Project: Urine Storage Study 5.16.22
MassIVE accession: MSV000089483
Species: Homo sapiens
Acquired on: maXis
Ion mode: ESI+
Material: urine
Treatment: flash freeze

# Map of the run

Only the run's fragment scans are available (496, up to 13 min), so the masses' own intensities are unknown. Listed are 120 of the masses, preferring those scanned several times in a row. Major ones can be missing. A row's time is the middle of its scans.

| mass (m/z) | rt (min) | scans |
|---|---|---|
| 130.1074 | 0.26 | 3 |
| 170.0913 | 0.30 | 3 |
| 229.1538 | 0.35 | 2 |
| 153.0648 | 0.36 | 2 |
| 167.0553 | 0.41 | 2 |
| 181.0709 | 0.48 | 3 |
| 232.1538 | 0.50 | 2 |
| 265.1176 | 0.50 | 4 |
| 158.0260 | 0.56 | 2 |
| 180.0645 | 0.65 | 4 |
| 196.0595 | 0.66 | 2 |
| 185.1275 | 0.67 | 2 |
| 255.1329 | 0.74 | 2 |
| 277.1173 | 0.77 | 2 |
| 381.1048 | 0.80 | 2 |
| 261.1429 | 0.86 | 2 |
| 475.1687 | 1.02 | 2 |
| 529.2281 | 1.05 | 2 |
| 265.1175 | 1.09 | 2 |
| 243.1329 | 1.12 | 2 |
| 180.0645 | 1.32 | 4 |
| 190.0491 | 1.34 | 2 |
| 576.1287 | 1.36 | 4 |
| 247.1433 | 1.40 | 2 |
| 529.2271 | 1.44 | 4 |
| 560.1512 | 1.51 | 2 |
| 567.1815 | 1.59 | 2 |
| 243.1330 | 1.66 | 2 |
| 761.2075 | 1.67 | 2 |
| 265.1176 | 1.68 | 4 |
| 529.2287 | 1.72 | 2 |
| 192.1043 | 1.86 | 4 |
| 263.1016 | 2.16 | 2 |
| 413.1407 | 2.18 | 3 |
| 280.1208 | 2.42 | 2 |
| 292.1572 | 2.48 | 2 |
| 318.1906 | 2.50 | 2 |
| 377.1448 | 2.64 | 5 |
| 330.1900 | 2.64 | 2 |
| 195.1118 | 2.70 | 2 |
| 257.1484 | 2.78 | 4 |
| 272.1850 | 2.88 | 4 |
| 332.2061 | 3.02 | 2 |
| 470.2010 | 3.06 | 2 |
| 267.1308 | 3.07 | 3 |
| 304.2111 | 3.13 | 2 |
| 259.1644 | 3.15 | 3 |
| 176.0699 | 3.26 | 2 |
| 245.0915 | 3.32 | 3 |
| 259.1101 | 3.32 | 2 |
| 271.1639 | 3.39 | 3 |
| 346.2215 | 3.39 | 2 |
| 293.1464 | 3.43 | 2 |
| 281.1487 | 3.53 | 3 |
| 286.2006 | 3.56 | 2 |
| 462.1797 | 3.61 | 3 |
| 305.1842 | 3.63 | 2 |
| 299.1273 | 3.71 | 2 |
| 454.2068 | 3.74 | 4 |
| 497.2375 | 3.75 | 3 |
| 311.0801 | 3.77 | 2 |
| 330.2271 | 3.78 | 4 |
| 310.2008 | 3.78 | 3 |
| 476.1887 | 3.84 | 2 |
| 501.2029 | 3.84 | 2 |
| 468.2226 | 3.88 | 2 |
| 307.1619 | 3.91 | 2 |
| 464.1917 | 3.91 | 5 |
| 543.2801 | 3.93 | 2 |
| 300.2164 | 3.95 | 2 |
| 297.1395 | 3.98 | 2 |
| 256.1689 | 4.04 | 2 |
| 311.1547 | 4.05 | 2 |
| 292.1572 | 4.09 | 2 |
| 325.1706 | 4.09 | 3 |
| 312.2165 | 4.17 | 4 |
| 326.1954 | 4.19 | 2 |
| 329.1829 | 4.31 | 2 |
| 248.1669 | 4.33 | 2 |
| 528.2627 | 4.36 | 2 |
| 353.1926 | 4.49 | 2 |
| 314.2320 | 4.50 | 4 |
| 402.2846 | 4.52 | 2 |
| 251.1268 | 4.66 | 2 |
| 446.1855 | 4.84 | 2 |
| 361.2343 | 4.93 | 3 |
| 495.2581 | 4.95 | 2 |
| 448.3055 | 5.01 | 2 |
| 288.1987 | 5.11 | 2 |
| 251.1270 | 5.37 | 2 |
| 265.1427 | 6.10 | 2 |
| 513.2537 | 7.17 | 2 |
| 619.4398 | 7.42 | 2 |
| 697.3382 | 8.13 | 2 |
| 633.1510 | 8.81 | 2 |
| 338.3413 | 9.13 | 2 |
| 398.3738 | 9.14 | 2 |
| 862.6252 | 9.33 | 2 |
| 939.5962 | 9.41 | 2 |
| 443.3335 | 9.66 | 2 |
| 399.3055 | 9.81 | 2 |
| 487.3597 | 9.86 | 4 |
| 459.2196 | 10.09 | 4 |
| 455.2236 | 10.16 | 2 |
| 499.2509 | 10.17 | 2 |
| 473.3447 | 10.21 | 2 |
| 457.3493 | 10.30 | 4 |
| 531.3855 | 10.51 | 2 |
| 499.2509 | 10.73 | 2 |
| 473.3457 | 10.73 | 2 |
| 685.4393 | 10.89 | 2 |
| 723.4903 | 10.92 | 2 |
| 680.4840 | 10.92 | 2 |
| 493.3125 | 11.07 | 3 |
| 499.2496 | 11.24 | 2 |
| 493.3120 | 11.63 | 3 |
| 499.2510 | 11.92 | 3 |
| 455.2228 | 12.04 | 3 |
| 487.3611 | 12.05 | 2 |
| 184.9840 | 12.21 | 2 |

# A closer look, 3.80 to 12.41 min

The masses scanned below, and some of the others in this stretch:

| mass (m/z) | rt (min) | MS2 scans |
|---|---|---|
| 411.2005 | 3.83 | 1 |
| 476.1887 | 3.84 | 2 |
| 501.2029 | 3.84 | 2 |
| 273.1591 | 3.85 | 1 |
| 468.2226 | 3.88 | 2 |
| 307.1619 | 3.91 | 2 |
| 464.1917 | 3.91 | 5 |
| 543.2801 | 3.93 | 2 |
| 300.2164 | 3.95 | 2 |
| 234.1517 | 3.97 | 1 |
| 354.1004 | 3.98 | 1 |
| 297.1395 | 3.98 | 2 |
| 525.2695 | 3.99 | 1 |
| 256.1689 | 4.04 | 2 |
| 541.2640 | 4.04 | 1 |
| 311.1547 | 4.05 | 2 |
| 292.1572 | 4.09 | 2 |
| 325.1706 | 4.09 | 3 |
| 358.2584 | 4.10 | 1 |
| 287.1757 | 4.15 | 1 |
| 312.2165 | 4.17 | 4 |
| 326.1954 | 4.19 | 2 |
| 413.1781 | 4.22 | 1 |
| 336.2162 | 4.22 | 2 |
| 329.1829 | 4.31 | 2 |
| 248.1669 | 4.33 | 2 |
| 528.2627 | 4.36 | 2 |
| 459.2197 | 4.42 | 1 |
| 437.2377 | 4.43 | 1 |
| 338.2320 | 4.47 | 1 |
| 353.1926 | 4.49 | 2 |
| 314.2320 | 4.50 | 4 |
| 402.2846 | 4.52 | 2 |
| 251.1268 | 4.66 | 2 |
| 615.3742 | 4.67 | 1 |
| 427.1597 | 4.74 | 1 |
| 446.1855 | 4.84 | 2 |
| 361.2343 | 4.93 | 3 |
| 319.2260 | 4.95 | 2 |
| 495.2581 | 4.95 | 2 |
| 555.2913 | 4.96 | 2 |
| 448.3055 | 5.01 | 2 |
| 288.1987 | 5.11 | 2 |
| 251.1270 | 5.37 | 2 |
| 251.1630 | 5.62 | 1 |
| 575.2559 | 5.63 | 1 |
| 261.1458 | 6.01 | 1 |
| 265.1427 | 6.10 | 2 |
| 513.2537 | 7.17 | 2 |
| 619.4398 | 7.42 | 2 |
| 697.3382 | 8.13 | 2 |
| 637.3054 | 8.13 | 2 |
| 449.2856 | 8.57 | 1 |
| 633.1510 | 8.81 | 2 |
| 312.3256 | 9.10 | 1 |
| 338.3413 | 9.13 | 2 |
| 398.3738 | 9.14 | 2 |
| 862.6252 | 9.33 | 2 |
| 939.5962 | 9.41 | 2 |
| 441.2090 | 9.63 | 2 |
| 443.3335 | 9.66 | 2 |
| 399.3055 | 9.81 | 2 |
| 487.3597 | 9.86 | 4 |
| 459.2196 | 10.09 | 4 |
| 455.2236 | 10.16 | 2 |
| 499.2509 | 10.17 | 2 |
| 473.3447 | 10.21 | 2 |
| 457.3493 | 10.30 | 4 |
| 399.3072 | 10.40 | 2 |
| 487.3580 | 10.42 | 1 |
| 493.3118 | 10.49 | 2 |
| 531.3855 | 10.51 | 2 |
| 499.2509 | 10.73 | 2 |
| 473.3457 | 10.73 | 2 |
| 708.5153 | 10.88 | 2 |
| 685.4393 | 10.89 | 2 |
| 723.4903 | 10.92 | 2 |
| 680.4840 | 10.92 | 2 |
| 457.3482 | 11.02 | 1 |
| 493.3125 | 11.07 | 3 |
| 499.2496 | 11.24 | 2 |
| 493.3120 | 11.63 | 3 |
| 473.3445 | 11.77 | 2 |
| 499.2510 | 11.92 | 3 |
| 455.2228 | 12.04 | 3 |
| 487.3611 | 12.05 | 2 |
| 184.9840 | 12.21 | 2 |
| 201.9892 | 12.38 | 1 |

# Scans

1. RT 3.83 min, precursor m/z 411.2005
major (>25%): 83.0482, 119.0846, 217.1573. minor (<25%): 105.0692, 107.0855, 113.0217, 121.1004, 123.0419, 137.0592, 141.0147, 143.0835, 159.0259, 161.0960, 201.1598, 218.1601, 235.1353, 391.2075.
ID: Tentative composition C21H31O8+.
Peak formulas, by exact mass: m/z 83.0482 C5H7O+ | m/z 105.0692 C8H9+ | m/z 107.0855 C8H11+ | m/z 113.0217 C5H5O3+ | m/z 119.0846 C9H11+ | m/z 121.1004 C9H13+ | m/z 137.0592 C8H9O2+ | m/z 143.0835 C11H11+ | m/z 217.1573 C15H21O+

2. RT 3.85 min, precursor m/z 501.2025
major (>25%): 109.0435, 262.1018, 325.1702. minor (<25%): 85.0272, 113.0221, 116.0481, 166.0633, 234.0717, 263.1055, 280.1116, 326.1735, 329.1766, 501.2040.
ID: Likely formula C26H29FN2O7 ([M+H]+, ion C26H30FN2O7+).
Ranked candidates for C26H29FN2O7 [M+H]+: CN(C)CCC=C(c1ccc(F)cc1)c1ccc(C#N)cc1COC1OC(C(=O)O)C(O)C(O)C1O (in silico) (9%) | CCN(CCCC1(c2ccc(F)cc2)OCc2cc(C#N)ccc21)C1OC(C(=O)O)C(O)C(O)C1O (in silico) (3%) | C[N+](C)(CCCC1(c2ccc(F)cc2)OCc2cc(C#N)ccc21)C1OC(C(=O)[O-])C(O)C(O)C1O (in silico) (3%) | not listed (85%)
Peak formulas, by exact mass: m/z 85.0272 C4H5O2+ | m/z 109.0435 C7H6F+ | m/z 113.0221 C5H5O3+ | m/z 116.0481 C8H6N+ | m/z 166.0633 C12H8N+ | m/z 262.1018 C18H13FN+ | m/z 280.1116 C18H15FNO+ | m/z 325.1702 C20H22FN2O+ | m/z 501.2040 C26H30FN2O7+ precursor

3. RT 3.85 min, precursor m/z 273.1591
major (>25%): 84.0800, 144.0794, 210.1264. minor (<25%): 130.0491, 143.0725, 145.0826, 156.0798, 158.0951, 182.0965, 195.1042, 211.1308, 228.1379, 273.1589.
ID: Candidate ion formulas, none certain: C16H21N2O2+, score 0.89. Top candidate: [M+H]+ of C16H20N2O2. Under C16H21N2O2+: fragment formulas: 210.1264 C15H16N+, 158.0951 C11H12N+, 156.0798 C11H10N+, 144.0794 C10H10N+, 84.0800 C5H10N+.

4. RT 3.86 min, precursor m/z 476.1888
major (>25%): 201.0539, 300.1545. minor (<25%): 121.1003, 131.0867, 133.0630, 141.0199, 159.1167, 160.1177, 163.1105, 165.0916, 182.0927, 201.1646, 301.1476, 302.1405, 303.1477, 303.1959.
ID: Likely formula C22H31NO9 ([M+Na]+, ion C22H31NNaO9+). Another ion of the same compound would help confirm this.
Peak formulas, by exact mass: m/z 121.1003 C9H13+ | m/z 133.0630 C9H9O+ | m/z 163.1105 C11H15O+ | m/z 182.0927 C11H13NNa+ | m/z 201.0539 C12H9O3+ | m/z 300.1545 C16H23NNaO3+ | m/z 301.1476 C11H25O9+ | m/z 302.1405 C10H24NO9+

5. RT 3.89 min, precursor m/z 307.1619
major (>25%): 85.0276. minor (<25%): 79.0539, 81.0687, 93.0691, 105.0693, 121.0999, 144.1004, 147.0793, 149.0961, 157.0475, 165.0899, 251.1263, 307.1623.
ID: Tentative composition C14H24N2NaO4+. Class: Carboxylic acids and derivatives. Another ion of the same compound would help confirm this.
Peak formulas, by exact mass: m/z 79.0539 C6H7+ | m/z 81.0687 C6H9+ | m/z 85.0276 C4H5O2+ | m/z 93.0691 C7H9+ | m/z 105.0693 C8H9+ | m/z 121.0999 C9H13+ | m/z 144.1004 C7H14NO2+ | m/z 147.0793 C10H11O+ | m/z 157.0475 C7H9O4+ | m/z 165.0899 C10H13O2+ | m/z 251.1263 C14H19O4+ | m/z 307.1623 C14H24N2NaO4+ precursor

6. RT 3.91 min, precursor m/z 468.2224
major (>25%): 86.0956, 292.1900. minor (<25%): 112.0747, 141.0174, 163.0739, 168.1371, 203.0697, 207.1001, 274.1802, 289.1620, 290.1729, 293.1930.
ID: Likely formula C23H33NO9 ([M+H]+, ion C23H34NO9+).
Ranked candidates for C23H33NO9 [M+H]+: COc1cc(CCCCC(=O)N2CCCCC2)ccc1OC1OC(C(=O)O)C(O)C(O)C1O (in silico) (20%) | not listed (80%)
Peak formulas, by exact mass: m/z 86.0956 C5H12N+ | m/z 112.0747 C6H10NO+ | m/z 141.0174 C6H5O4+ | m/z 163.0739 C10H11O2+ | m/z 168.1371 C10H18NO+ | m/z 203.0697 C12H11O3+ | m/z 207.1001 C12H15O3+ | m/z 289.1620 C14H25O6+ | m/z 290.1729 C17H24NO3+ | m/z 292.1900 C17H26NO3+

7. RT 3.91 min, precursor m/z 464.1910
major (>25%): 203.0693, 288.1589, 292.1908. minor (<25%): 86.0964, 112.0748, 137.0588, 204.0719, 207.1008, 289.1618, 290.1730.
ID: Likely formula C23H29NO9 ([M+H]+, ion C23H30NO9+). Class: Organooxygen compounds.
Ranked candidates for C23H29NO9 [M+H]+: COc1cc(C=CC=CC(=O)N2CCCCC2)ccc1OC1OC(C(=O)O)C(O)C(O)C1O (in silico) (22%) | not listed (78%)
Peak formulas, by exact mass: m/z 86.0964 C5H12N+ | m/z 112.0748 C6H10NO+ | m/z 137.0588 C8H9O2+ | m/z 203.0693 C12H11O3+ | m/z 207.1008 C12H15O3+ | m/z 288.1589 C17H22NO3+ | m/z 290.1730 C17H24NO3+

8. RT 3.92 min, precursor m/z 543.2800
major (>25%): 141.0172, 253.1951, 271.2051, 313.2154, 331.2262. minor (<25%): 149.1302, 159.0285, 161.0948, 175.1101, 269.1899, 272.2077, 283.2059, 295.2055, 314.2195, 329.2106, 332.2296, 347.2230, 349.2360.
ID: Tentative composition C27H43O11+. Another ion of the same compound would help confirm this.

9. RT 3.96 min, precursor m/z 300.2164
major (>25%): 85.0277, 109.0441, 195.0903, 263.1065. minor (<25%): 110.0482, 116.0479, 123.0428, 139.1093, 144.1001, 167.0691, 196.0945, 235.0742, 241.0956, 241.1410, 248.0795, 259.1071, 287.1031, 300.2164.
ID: Level 3: CAR 9:1 | C16H29NO4 | [M+H]+.
Peak formulas, by exact mass: m/z 85.0277 C4H5O2+ | m/z 116.0479 C8H6N+ | m/z 123.0428 C7H7O2+ | m/z 144.1001 C7H14NO2+ | m/z 241.1410 C13H21O4+ (C3H9N lost) | m/z 300.2164 C16H30NO4+ precursor

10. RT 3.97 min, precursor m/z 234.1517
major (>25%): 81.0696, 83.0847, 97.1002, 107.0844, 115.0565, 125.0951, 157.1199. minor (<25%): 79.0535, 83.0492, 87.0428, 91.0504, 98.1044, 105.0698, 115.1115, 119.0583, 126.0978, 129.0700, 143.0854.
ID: Tentative composition C11H24NO2S+. The call may need more than this one scan.
Peak formulas, by exact mass: m/z 79.0535 C6H7+ | m/z 81.0696 C6H9+ | m/z 83.0492 C5H7O+ | m/z 83.0847 C6H11+ | m/z 87.0428 C4H7O2+ | m/z 97.1002 C7H13+ | m/z 105.0698 C8H9+ | m/z 107.0844 C8H11+ | m/z 115.0565 C6H11S+ | m/z 115.1115 C7H15O+ | m/z 125.0951 C8H13O+

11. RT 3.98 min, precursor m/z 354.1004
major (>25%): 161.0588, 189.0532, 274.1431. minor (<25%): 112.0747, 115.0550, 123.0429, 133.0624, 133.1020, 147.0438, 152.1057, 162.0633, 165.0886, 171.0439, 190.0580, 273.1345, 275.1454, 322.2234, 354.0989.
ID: Likely formula C16H19NO6S ([M+H]+, ion C16H20NO6S+).
Ranked candidates for C16H19NO6S [M+H]+: O=C(C=CC=Cc1ccc(O)c(OS(=O)(=O)O)c1)N1CCCCC1 (in silico) (8%) | O=C(C=CC=Cc1ccc(OS(=O)(=O)O)c(O)c1)N1CCCCC1 (in silico) (7%) | not listed (85%)
Peak formulas, by exact mass: m/z 112.0747 C6H10NO+ | m/z 123.0429 C7H7O2+ | m/z 147.0438 C9H7O2+ | m/z 152.1057 C9H14NO+ | m/z 161.0588 C10H9O2+ | m/z 189.0532 C11H9O3+ | m/z 274.1431 C16H20NO3+ (SO3 lost) | m/z 354.0989 C16H20NO6S+ precursor

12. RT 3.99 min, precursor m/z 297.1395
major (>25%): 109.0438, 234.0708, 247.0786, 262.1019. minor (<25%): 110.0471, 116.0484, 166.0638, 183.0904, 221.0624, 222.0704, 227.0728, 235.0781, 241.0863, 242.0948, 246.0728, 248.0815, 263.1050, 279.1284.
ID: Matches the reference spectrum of Didesmethyl-citalopram. Formula C18H17FN2O, ion [M+H]+, structure C(#N)c1ccc2c(c1)COC2(CCCN)c1ccc(F)cc1.
Peak formulas, by exact mass: m/z 109.0438 C7H6F+ fluorobenzyl | m/z 116.0484 C8H6N+ | m/z 166.0638 C12H8N+ | m/z 221.0624 C15H8FN+• | m/z 222.0704 C15H9FN+ (C3H9NO lost) | m/z 227.0728 C14H10FNO+• | m/z 234.0708 C16H9FN+ | m/z 242.0948 C15H13FNO+ (C3H5N lost) | m/z 247.0786 C17H10FN+• | m/z 262.1019 C18H13FN+ (H2O + NH3 lost) | m/z 279.1284 C18H16FN2+ (H2O lost)

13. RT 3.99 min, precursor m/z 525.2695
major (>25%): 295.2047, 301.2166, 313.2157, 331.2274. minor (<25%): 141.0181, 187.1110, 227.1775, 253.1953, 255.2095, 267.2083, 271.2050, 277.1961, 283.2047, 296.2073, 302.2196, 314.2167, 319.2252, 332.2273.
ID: Tentative composition C27H41O10+. A better scan would help confirm this.

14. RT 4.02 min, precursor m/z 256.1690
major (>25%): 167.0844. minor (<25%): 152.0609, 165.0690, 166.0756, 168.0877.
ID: The ion is C17H22NO+. Class: Benzene and substituted derivatives.
Peak formulas, by exact mass: m/z 152.0609 C12H8+• | m/z 167.0844 C13H11+ (C4H11NO lost)

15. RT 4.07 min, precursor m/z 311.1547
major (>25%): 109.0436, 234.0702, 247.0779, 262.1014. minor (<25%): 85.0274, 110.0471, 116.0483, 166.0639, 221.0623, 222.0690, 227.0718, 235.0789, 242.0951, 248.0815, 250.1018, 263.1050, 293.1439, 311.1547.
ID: C19H19FN2O, [M+H]+: N-desmethyl-citalopram or an isomer (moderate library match). CNCCCC1(c2ccc(F)cc2)OCc2cc(C#N)ccc21.
Peak formulas, by exact mass: m/z 109.0436 C7H6F+ | m/z 116.0483 C8H6N+ | m/z 221.0623 C15H8FN+• | m/z 222.0690 C15H9FN+ (C4H11NO lost) | m/z 234.0702 C16H9FN+ | m/z 242.0951 C15H13FNO+ (C4H7N lost) | m/z 247.0779 C17H10FN+• | m/z 250.1018 C17H13FN+ (C2H7NO lost) | m/z 262.1014 C18H13FN+ | m/z 293.1439 C19H18FN2+ (H2O lost) | m/z 311.1547 C19H20FN2O+ precursor

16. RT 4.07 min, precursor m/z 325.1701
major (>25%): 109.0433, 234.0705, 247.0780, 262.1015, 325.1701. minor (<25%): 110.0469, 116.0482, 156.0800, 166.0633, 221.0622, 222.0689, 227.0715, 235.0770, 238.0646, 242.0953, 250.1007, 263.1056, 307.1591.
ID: Level 2: Citalopram | C20H21FN2O | [M+H]+ | CN(C)CCCC1(c2ccc(F)cc2)OCc2cc(C#N)ccc21.
Peak formulas, by exact mass: m/z 109.0433 C7H6F+ fluorobenzyl | m/z 116.0482 C8H6N+ | m/z 166.0633 C12H8N+ | m/z 222.0689 C15H9FN+ | m/z 227.0715 C14H10FNO+• | m/z 238.0646 C15H9FNO+ from *C1(c2ccc(F)cc2)OCc2cc(C#N)ccc21 | m/z 242.0953 C15H13FNO+ (C5H9N lost) | m/z 247.0780 C17H10FN+• | m/z 250.1007 C17H13FN+ (C3H9NO lost) | m/z 262.1015 C18H13FN+ | m/z 307.1591 C20H20FN2+ (H2O lost) | m/z 325.1701 C20H22FN2O+ precursor

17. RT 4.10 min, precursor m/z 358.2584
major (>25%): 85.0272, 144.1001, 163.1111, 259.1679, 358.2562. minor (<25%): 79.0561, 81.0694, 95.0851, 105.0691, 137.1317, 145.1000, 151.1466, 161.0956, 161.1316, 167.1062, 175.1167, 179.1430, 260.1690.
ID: CAR 12:1;O, C19H35NO5, [M+H]+; acylcarnitine by its class-specific fragments. Only the carbons, unsaturation and extra oxygens of the chain are known.
Peak formulas, by exact mass: m/z 81.0694 C6H9+ | m/z 85.0272 C4H5O2+ | m/z 95.0851 C7H11+ | m/z 105.0691 C8H9+ | m/z 137.1317 C10H17+ | m/z 144.1001 C7H14NO2+ | m/z 145.1000 C11H13+ | m/z 151.1466 C11H19+ | m/z 161.0956 C11H13O+ | m/z 161.1316 C12H17+ | m/z 163.1111 C11H15O+ | m/z 167.1062 C10H15O2+ | m/z 259.1679 C17H23O2+ | m/z 358.2562 C19H36NO5+ precursor

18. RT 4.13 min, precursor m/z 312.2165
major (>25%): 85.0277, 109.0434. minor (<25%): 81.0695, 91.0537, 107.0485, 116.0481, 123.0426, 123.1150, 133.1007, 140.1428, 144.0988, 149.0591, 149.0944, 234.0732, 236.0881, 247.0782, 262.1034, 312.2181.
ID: The ion is C17H30NO4+. Class: Fatty Acyls.
Peak formulas, by exact mass: m/z 81.0695 C6H9+ | m/z 85.0277 C4H5O2+ | m/z 91.0537 C7H7+ | m/z 107.0485 C7H7O+ | m/z 116.0481 C8H6N+ | m/z 123.0426 C7H7O2+ | m/z 123.1150 C9H15+ | m/z 133.1007 C10H13+ | m/z 140.1428 C9H18N+ | m/z 149.0591 C9H9O2+ | m/z 149.0944 C10H13O+

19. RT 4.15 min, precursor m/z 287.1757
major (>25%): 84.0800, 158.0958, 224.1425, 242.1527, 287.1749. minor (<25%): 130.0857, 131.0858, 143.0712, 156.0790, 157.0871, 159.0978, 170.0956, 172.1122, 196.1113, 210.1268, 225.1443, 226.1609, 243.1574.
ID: The ion is C17H23N2O2+. Class: Carboxylic acids and derivatives.
Peak formulas, by exact mass: m/z 84.0800 C5H10N+ | m/z 130.0857 C6H12NO2+ | m/z 143.0712 C10H9N+• | m/z 156.0790 C11H10N+ | m/z 157.0871 C11H11N+• | m/z 158.0958 C11H12N+ | m/z 170.0956 C12H12N+ | m/z 196.1113 C14H14N+ (C3H9NO2 lost) | m/z 210.1268 C15H16N+ (C2H7NO2 lost) | m/z 224.1425 C16H18N+ (CH5NO2 lost) | m/z 242.1527 C16H20NO+ (CH3NO lost) | m/z 287.1749 C17H23N2O2+ precursor

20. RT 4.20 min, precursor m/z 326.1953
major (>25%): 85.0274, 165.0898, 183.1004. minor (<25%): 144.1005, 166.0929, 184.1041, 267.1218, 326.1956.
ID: Fragments are those of a acylcarnitine. Mass fits CAR 10:3;O, C17H27NO5, as [M+H]+.
Peak formulas, by exact mass: m/z 85.0274 C4H5O2+ | m/z 144.1005 C7H14NO2+ | m/z 165.0898 C10H13O2+ | m/z 183.1004 C10H15O3+ | m/z 267.1218 C14H19O5+ (C3H9N lost) | m/z 326.1956 C17H28NO5+ precursor

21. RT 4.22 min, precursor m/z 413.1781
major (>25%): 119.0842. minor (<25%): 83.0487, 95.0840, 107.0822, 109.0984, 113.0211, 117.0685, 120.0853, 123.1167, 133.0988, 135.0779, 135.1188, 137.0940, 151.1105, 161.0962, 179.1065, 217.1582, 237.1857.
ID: By mass alone: 123.1167 C9H15+, 119.0842 C9H11+, 117.0685 C9H9+, 95.0840 C7H11+, 83.0487 C5H7O+.

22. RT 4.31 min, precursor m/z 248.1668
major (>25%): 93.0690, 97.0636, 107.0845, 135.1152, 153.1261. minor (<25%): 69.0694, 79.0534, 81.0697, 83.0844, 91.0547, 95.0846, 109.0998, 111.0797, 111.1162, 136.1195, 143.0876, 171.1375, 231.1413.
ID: The ion is C12H26NO2S+. Another ion of the same compound would help confirm this.
Peak formulas, by exact mass: m/z 69.0694 C5H9+ | m/z 79.0534 C6H7+ | m/z 81.0697 C6H9+ | m/z 83.0844 C6H11+ | m/z 93.0690 C7H9+ | m/z 95.0846 C7H11+ | m/z 97.0636 C6H9O+ | m/z 107.0845 C8H11+ | m/z 109.0998 C8H13+ | m/z 111.0797 C7H11O+ | m/z 111.1162 C8H15+ | m/z 135.1152 C10H15+ | m/z 143.0876 C8H15S+ | m/z 153.1261 C10H17O+ | m/z 171.1375 C10H19O2+ (C2H7NS lost)

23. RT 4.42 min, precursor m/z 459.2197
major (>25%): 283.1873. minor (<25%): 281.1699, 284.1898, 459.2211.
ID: Likely formula C20H36O10 ([M+Na]+, ion C20H36NaO10+). Class: Fatty Acyls.
Peak formulas, by exact mass: m/z 281.1699 C14H26NaO4+ | m/z 459.2211 C20H36NaO10+ precursor

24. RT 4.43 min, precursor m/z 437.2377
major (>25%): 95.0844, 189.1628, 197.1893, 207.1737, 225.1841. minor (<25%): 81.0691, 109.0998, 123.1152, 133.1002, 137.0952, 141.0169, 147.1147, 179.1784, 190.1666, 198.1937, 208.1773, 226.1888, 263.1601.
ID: Comes out with scan 23, and the two masses fit one molecule, C20H36O10, as [M+Na]+ there and [M+H]+ here. The ion is then C20H37O10+.
Peak formulas, by exact mass: m/z 81.0691 C6H9+ | m/z 95.0844 C7H11+ | m/z 109.0998 C8H13+ | m/z 123.1152 C9H15+ | m/z 133.1002 C10H13+ | m/z 137.0952 C9H13O+ | m/z 141.0169 C6H5O4+ | m/z 147.1147 C11H15+ | m/z 179.1784 C13H23+ | m/z 189.1628 C14H21+ | m/z 197.1893 C13H25O+ | m/z 207.1737 C14H23O+ | m/z 225.1841 C14H25O2+

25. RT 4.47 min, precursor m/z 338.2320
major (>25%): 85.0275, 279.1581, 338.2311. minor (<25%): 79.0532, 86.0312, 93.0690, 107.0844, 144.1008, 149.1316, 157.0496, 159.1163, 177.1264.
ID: CAR 12:3, C19H31NO4, [M+H]+; acylcarnitine by its class-specific fragments.
Peak formulas, by exact mass: m/z 79.0532 C6H7+ | m/z 85.0275 C4H5O2+ | m/z 93.0690 C7H9+ | m/z 107.0844 C8H11+ | m/z 144.1008 C7H14NO2+ | m/z 149.1316 C11H17+ | m/z 159.1163 C12H15+ | m/z 177.1264 C12H17O+ | m/z 279.1581 C16H23O4+ (C3H9N lost) | m/z 338.2311 C19H32NO4+ precursor

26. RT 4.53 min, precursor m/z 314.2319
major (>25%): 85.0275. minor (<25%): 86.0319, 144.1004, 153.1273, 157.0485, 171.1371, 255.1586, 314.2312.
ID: Lipid: CAR 10:1 (C17H31NO4, [M+H]+). Double-bond position and branching are not determined.
Peak formulas, by exact mass: m/z 85.0275 C4H5O2+ | m/z 144.1004 C7H14NO2+ | m/z 157.0485 C7H9O4+ | m/z 171.1371 C10H19O2+ | m/z 314.2312 C17H32NO4+ precursor

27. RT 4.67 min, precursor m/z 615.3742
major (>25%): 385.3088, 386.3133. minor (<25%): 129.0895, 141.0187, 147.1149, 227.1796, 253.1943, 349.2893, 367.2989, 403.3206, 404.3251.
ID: Level 3: related to the [M+H]+ ion of Cholic acid glucuronide, CC(CCC(=O)O)C1CCC2C3C(O)CC4CC(OC5OC(C(=O)O)C(O)C(O)C5O)CCC4(C)C3CC(O)C12C, with +C2H6 (+30.0470 Da). 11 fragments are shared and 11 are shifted. Likely C32H54O11, observed as [M+H]+. The link is tentative.
Peak formulas, by exact mass: m/z 147.1149 C11H15+ | m/z 385.3088 C26H41O2+

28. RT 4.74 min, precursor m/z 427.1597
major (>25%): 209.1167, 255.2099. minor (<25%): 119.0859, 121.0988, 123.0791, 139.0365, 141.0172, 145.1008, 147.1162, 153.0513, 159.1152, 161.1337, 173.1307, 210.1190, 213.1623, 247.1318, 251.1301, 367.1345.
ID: The ion is C20H27O10+.
Peak formulas, by exact mass: m/z 123.0791 C8H11O+ | m/z 141.0172 C6H5O4+ | m/z 145.1008 C11H13+ | m/z 147.1162 C11H15+ | m/z 159.1152 C12H15+ | m/z 173.1307 C13H17+ | m/z 209.1167 C12H17O3+ | m/z 213.1623 C16H21+ | m/z 247.1318 C15H19O3+ | m/z 367.1345 C18H23O8+ (C2H4O2 lost)

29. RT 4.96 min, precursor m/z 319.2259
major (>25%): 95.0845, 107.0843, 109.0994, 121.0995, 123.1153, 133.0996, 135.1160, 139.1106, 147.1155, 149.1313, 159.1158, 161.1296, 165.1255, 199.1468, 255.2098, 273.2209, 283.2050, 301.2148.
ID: Likely formula C20H30O3 ([M+H]+, ion C20H31O3+). Class: Prenol lipids.
Ranked candidates: Isosteviol, CC12CCC3C(CCC4C(C)(C(=O)O)CCCC34C)(CC1=O)C2 as [M+H]+ (23%) | Steviol, C=C1CC23CCC4C(C)(C(=O)O)CCCC4(C)C2CCC1(O)C3 as [M+H]+ (12%) | C=C1CCC2C(C)(C(=O)O)CCCC2(C)C1CCC(=CCO)CO as [M+H-H2O]+ (8%) | not listed (57%)
Peak formulas, by exact mass: m/z 95.0845 C7H11+ | m/z 107.0843 C8H11+ | m/z 109.0994 C8H13+ | m/z 121.0995 C9H13+ | m/z 123.1153 C9H15+ | m/z 133.0996 C10H13+ | m/z 135.1160 C10H15+ | m/z 139.1106 C9H15O+ | m/z 147.1155 C11H15+ | m/z 149.1313 C11H17+ | m/z 159.1158 C12H15+ | m/z 165.1255 C11H17O+ | m/z 199.1468 C15H19+ | m/z 255.2098 C19H27+ (CH2O2 + H2O lost) | m/z 283.2050 C20H27O+ (2 H2O lost) | m/z 301.2148 C20H29O2+ (H2O lost)

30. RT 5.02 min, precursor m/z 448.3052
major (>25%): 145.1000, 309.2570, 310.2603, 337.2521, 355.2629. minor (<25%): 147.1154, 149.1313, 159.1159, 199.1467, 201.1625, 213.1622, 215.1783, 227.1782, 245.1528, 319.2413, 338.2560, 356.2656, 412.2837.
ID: The ion is C26H42NO5+. Class: Steroids and steroid derivatives.
Peak formulas, by exact mass: m/z 145.1000 C11H13+ | m/z 147.1154 C11H15+ | m/z 149.1313 C11H17+ | m/z 159.1159 C12H15+ | m/z 199.1467 C15H19+ | m/z 201.1625 C15H21+ | m/z 213.1622 C16H21+ | m/z 215.1783 C16H23+ | m/z 227.1782 C17H23+ | m/z 245.1528 C16H21O2+ | m/z 309.2570 C23H33+ | m/z 319.2413 C24H31+ | m/z 412.2837 C26H38NO3+ (2 H2O lost)

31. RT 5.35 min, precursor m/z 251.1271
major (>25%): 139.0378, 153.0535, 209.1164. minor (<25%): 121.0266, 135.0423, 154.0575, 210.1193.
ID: Likely formula C14H18O4 ([M+H]+, ion C14H19O4+).
Peak formulas, by exact mass: m/z 121.0266 C7H5O2+ | m/z 135.0423 C8H7O2+ | m/z 139.0378 C7H7O3+ | m/z 153.0535 C8H9O3+ (C6H10O lost) | m/z 209.1164 C12H17O3+ (C2H2O lost)

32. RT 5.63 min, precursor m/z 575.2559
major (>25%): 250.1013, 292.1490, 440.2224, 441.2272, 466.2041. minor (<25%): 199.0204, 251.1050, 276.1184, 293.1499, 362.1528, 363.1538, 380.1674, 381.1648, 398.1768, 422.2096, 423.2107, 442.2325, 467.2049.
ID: [M+H]+ of C33H35FN2O6, probably para-Hydroxyatorvastatin, CC(C)c1c(C(=O)Nc2ccc(O)cc2)c(-c2ccccc2)c(-c2ccc(F)cc2)n1CCC(O)CC(O)CC(=O)O. Class: Pyrroles.
Ranked candidates for C33H35FN2O6 [M+H]+: para-Hydroxyatorvastatin, CC(C)c1c(C(=O)Nc2ccc(O)cc2)c(-c2ccccc2)c(-c2ccc(F)cc2)n1CCC(O)CC(O)CC(=O)O (83%) | ortho-Hydroxyatorvastatin, CC(C)c1c(C(=O)Nc2ccccc2O)c(-c2ccccc2)c(-c2ccc(F)cc2)n1CCC(O)CC(O)CC(=O)O (12%) | not listed (5%)
Peak formulas, by exact mass: m/z 250.1013 C17H13FN+ | m/z 292.1490 C20H19FN+ | m/z 380.1674 C26H21FN2+• | m/z 381.1648 C23H25O5+

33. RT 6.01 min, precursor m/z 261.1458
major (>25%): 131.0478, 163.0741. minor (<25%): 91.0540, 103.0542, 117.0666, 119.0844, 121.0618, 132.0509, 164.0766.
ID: By mass alone: 119.0844 C9H11+, 91.0540 C7H7+. Possible markers: 91.0540 (benzyl or tropylium).

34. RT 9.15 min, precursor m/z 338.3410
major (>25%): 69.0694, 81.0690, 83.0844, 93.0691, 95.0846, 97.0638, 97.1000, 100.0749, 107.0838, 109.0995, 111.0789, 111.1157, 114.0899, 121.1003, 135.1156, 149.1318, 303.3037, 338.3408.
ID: The ion is C22H44NO+. Class: Fatty Acyls.
Peak formulas, by exact mass: m/z 69.0694 C5H9+ | m/z 81.0690 C6H9+ | m/z 83.0844 C6H11+ | m/z 93.0691 C7H9+ | m/z 95.0846 C7H11+ | m/z 97.0638 C6H9O+ | m/z 97.1000 C7H13+ | m/z 100.0749 C5H10NO+ | m/z 107.0838 C8H11+ | m/z 109.0995 C8H13+ | m/z 111.0789 C7H11O+ | m/z 111.1157 C8H15+ | m/z 114.0899 C6H12NO+ | m/z 121.1003 C9H13+ | m/z 135.1156 C10H15+ | m/z 149.1318 C11H17+ | m/z 303.3037 C22H39+ (H2O + NH3 lost) | m/z 338.3408 C22H44NO+ precursor

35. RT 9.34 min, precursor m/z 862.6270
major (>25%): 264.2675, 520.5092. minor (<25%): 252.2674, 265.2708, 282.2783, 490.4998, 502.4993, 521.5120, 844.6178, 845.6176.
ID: [M+H]+ of Hex2Cer 18:1;O2/16:0, C46H87NO13; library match, given at the level the spectrum supports.
Peak formulas, by exact mass: m/z 252.2674 C17H34N+ | m/z 264.2675 C18H34N+ | m/z 282.2783 C18H36NO+

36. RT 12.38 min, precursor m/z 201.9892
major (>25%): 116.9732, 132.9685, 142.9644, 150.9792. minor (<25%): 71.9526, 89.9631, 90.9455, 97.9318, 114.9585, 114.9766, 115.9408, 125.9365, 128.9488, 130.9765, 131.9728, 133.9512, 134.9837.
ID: Likely inorganic or metal-containing ion.

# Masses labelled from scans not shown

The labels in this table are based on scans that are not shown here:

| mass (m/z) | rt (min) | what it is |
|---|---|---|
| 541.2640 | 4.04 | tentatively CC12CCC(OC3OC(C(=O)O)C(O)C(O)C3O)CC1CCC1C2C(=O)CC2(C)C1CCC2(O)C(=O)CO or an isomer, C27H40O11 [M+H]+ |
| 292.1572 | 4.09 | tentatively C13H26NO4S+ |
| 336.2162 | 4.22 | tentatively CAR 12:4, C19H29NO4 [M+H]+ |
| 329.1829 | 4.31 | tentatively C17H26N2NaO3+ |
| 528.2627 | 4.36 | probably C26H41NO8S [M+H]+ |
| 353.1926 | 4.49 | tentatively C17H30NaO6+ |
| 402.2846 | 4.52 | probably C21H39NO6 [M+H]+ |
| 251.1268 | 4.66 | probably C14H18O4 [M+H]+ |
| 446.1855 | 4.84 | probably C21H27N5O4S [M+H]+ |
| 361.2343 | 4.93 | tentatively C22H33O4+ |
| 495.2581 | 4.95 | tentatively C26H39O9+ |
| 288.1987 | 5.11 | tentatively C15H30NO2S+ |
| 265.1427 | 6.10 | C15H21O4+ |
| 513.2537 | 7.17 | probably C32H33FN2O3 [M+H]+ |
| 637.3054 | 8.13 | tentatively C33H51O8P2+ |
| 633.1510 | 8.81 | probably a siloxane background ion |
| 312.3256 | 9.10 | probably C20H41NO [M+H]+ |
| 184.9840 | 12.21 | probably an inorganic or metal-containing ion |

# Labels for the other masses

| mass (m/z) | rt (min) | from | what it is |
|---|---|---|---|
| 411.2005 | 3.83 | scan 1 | tentatively C21H31O8+ |
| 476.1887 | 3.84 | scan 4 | probably C22H31NO9 [M+Na]+ |
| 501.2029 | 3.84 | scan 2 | probably C26H29FN2O7 [M+H]+ |
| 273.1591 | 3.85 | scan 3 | unlabelled |
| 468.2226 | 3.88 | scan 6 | probably C23H33NO9 [M+H]+ |
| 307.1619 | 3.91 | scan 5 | tentatively C14H24N2NaO4+ |
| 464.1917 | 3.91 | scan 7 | probably C23H29NO9 [M+H]+ |
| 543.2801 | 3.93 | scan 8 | tentatively C27H43O11+ |
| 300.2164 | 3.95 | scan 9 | CAR 9:1, C16H29NO4 [M+H]+ |
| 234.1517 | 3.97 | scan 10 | tentatively C11H24NO2S+ |
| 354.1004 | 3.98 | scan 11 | probably C16H19NO6S [M+H]+ |
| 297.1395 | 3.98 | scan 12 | putatively Didesmethyl-citalopram, C18H17FN2O [M+H]+ |
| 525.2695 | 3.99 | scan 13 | tentatively C27H41O10+ |
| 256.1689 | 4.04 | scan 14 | C17H22NO+ |
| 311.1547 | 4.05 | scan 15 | tentatively N-desmethyl-citalopram or an isomer, C19H19FN2O [M+H]+ |
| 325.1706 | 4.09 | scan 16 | putatively Citalopram, C20H21FN2O [M+H]+ |
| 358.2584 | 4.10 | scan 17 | CAR 12:1;O, C19H35NO5 [M+H]+ |
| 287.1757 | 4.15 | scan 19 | C17H23N2O2+ |
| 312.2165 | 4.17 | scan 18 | C17H30NO4+ |
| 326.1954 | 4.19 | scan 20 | CAR 10:3;O, C17H27NO5 [M+H]+ |
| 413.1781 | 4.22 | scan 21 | unlabelled |
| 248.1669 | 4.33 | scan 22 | probably C12H26NO2S+ |
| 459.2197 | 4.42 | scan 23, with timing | probably [M+Na]+ of the molecule that gives 437.2377 (C20H36O10) |
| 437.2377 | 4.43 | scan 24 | probably C20H36O10 [M+H]+ |
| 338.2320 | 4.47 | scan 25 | CAR 12:3, C19H31NO4 [M+H]+ |
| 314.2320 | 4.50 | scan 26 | CAR 10:1, C17H31NO4 [M+H]+ |
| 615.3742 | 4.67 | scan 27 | probably C32H54O11 [M+H]+ |
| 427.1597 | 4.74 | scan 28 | C20H27O10+ |
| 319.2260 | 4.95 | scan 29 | probably C20H30O3 [M+H]+ |
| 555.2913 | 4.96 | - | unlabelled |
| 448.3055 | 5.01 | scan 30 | C26H42NO5+ |
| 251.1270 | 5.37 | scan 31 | probably C14H18O4 [M+H]+ |
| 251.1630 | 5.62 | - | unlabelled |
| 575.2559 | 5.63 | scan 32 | likely para-Hydroxyatorvastatin, C33H35FN2O6 [M+H]+ |
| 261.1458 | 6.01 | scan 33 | unlabelled |
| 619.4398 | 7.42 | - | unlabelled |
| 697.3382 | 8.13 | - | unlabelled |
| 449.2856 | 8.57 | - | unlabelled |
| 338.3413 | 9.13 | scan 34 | C22H44NO+ |
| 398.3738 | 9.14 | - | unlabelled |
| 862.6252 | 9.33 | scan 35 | putatively Hex2Cer 18:1;O2/16:0, C46H87NO13 [M+H]+ |
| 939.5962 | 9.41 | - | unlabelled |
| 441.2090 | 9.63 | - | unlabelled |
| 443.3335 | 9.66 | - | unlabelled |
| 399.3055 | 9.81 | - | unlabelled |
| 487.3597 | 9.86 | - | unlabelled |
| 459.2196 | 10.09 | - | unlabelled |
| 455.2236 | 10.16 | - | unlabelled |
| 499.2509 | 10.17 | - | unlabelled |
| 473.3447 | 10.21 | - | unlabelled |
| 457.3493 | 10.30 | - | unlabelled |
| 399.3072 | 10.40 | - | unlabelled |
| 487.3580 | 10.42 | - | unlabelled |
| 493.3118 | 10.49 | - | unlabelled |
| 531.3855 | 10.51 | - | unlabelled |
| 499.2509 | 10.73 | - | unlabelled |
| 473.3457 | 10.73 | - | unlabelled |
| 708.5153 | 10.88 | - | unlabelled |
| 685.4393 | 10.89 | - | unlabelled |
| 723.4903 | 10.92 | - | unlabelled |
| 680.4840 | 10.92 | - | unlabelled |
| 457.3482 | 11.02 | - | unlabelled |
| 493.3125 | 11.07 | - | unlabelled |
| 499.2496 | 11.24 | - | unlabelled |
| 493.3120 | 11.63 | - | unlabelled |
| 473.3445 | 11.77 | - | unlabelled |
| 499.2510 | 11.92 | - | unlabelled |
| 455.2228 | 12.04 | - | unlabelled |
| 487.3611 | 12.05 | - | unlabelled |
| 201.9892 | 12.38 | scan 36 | probably an inorganic or metal-containing ion |

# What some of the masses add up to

- At 4.43 min, 2 masses probably come from one molecule, C20H36O10: 437.2377 [M+H]+ and 459.2197 [M+Na]+.